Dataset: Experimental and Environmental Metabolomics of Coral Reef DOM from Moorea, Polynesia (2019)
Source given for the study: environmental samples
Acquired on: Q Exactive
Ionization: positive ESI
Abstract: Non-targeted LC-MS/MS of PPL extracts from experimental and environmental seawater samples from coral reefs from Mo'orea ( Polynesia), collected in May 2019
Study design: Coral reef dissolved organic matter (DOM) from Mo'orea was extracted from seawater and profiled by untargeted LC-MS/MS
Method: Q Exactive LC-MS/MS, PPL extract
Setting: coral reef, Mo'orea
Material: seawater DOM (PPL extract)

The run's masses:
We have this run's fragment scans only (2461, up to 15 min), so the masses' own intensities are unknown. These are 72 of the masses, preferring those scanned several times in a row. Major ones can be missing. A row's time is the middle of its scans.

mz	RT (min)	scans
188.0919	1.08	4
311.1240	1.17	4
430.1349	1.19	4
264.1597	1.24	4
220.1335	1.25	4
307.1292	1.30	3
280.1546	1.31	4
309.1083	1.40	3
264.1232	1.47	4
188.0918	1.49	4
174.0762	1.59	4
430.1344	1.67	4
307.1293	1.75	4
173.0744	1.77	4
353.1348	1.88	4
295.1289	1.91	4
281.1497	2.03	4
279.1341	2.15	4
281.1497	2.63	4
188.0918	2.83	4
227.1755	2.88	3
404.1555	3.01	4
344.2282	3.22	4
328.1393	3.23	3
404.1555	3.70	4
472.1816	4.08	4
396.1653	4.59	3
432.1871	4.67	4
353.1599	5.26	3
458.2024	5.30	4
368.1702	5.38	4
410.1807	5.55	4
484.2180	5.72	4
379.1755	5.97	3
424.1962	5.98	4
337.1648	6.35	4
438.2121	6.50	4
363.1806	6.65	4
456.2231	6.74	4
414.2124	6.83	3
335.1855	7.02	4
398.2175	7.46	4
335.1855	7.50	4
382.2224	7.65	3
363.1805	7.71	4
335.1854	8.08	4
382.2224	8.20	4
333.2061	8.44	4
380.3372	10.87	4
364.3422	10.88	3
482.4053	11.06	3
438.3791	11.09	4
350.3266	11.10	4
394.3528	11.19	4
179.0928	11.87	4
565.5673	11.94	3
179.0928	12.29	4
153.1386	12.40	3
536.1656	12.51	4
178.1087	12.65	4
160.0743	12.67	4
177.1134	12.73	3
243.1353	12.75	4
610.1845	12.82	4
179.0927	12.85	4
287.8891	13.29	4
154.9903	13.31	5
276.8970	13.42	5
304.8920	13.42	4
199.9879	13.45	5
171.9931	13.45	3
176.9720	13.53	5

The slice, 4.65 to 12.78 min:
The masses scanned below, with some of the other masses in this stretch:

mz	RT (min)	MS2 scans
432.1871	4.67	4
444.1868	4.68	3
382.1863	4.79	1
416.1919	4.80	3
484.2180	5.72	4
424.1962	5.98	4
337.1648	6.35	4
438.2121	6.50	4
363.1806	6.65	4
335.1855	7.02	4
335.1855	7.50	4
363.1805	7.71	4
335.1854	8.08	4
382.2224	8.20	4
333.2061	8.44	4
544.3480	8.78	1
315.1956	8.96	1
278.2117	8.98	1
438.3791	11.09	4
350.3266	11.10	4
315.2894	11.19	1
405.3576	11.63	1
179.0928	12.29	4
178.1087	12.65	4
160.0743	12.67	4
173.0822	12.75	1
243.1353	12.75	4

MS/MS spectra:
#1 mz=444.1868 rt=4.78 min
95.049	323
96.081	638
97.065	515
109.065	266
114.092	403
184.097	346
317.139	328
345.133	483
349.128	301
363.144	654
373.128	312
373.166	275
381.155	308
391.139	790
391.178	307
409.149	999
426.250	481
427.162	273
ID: Fragment formulas: 409.149 C20H25O9+, 391.139 C20H23O8+, 363.144 C19H23O7+. Ion formula C20H30NO10+; adduct and structure open. Estimated probability 1.00.

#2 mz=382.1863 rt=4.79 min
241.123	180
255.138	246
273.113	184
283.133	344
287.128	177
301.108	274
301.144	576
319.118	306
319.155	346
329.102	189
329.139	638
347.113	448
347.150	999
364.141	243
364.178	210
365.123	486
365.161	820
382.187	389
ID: Assigned product ions: 347.150 C19H23O6+, 329.139 C19H21O5+. Likely formula C19H24O7 ([M+NH4]+, ion C19H28NO7+). Estimated probability 0.95.

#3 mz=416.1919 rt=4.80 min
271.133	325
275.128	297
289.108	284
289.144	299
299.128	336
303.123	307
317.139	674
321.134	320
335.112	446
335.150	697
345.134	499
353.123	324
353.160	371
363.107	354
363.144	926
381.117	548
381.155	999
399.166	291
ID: Fragment formulas: 381.155 C19H25O8+, 363.144 C19H23O7+, 345.134 C19H21O6+, 335.150 C18H23O6+, 335.112 C17H19O7+, 317.139 C18H21O5+. Likely formula C19H26O9 ([M+NH4]+, ion C19H30NO9+). Estimated probability 0.98.

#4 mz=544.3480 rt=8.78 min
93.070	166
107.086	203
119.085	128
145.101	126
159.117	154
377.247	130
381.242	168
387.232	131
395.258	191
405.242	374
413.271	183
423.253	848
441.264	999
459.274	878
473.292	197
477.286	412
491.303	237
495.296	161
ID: Fragment formulas: 459.274 C27H39O6+, 441.264 C27H37O5+. Likely formula C28H46O9 ([M+NH4]+, ion C28H50NO9+). Estimated probability 0.96.

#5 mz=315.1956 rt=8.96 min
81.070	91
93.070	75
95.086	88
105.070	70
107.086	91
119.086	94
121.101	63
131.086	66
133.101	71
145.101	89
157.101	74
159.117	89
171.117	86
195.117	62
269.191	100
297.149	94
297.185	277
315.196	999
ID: Fragment formulas: 297.185 C20H25O2+, 269.191 C19H25O+, 119.086 C9H11+. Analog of 3,8,12,16-tetramethyl-7,18-dioxatricyclo[13.3.0.06,8]octadeca-2,11,15-trien-17-one (CC1=CCCC2(C)OC2CCC(C)=CC2OC(=O)C(C)=C2CC1); mass difference -2.0157, -H2. Ion C20H27O3+, neutral C20H26O3. The formula is firmer than the structure.

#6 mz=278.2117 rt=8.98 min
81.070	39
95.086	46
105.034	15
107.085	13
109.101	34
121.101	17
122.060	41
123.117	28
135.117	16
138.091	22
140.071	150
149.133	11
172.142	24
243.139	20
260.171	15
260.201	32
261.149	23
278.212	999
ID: Fragment formulas: 140.071 C7H10NO2+, 122.060 C7H8NO+, 95.086 C7H11+, 81.070 C6H9+. Ion formula C17H28NO2+; adduct and structure open. Estimated probability 0.98.

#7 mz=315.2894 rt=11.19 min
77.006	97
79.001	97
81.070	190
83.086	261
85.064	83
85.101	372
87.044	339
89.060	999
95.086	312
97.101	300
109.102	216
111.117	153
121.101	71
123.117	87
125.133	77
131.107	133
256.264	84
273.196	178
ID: Likely formula C19H38O3 ([M+H]+, ion C19H39O3+). Estimated probability 0.92.

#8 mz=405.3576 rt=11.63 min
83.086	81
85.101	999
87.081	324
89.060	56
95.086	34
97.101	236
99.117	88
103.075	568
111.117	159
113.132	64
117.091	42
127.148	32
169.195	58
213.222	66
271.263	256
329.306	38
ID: Fragment formulas: 103.075 C5H11O2+, 85.101 C6H13+. Likely formula C23H48O5 ([M+H]+, ion C23H49O5+). Estimated probability 0.98. Likely class: Organooxygen compounds.
Candidates for C23H48O5 [M+H]+, with the chance of each: CCCCCCCCCCCCOCCOCC(C)OCC(C)OCC(C)O (in silico) (0.17); none of these (0.83)

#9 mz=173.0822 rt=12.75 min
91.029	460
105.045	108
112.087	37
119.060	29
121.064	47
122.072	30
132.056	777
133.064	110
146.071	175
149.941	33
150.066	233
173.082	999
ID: Peaks explained: 132.056 C7H6N3+, 91.029 C5H3N2+. Ion formula C9H9N4+; adduct and structure open. Estimated probability 0.96.

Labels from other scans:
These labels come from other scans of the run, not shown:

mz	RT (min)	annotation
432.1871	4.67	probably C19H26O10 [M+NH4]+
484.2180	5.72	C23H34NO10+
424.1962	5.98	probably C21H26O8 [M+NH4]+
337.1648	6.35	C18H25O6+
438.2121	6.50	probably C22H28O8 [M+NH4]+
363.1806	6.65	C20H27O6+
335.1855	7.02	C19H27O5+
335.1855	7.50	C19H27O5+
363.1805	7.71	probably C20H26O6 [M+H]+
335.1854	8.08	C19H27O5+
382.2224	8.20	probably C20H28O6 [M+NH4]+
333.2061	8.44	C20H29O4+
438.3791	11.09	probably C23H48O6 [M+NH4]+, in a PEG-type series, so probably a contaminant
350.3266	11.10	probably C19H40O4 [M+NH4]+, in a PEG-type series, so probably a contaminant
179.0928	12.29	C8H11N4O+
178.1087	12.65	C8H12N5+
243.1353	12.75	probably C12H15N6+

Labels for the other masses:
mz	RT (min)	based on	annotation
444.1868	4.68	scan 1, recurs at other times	C20H30NO10+ (perhaps background, or a peak's tail)
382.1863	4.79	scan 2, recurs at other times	probably C19H24O7 [M+NH4]+ (perhaps background, or a peak's tail)
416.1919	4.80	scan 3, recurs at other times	probably C19H26O9 [M+NH4]+ (perhaps background, or a peak's tail)
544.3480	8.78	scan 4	probably C28H46O9 [M+NH4]+
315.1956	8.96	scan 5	C20H27O3+
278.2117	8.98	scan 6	C17H28NO2+
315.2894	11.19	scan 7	probably C19H38O3 [M+H]+
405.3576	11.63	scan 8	probably C23H48O5 [M+H]+
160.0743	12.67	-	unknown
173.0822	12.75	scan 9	C9H9N4+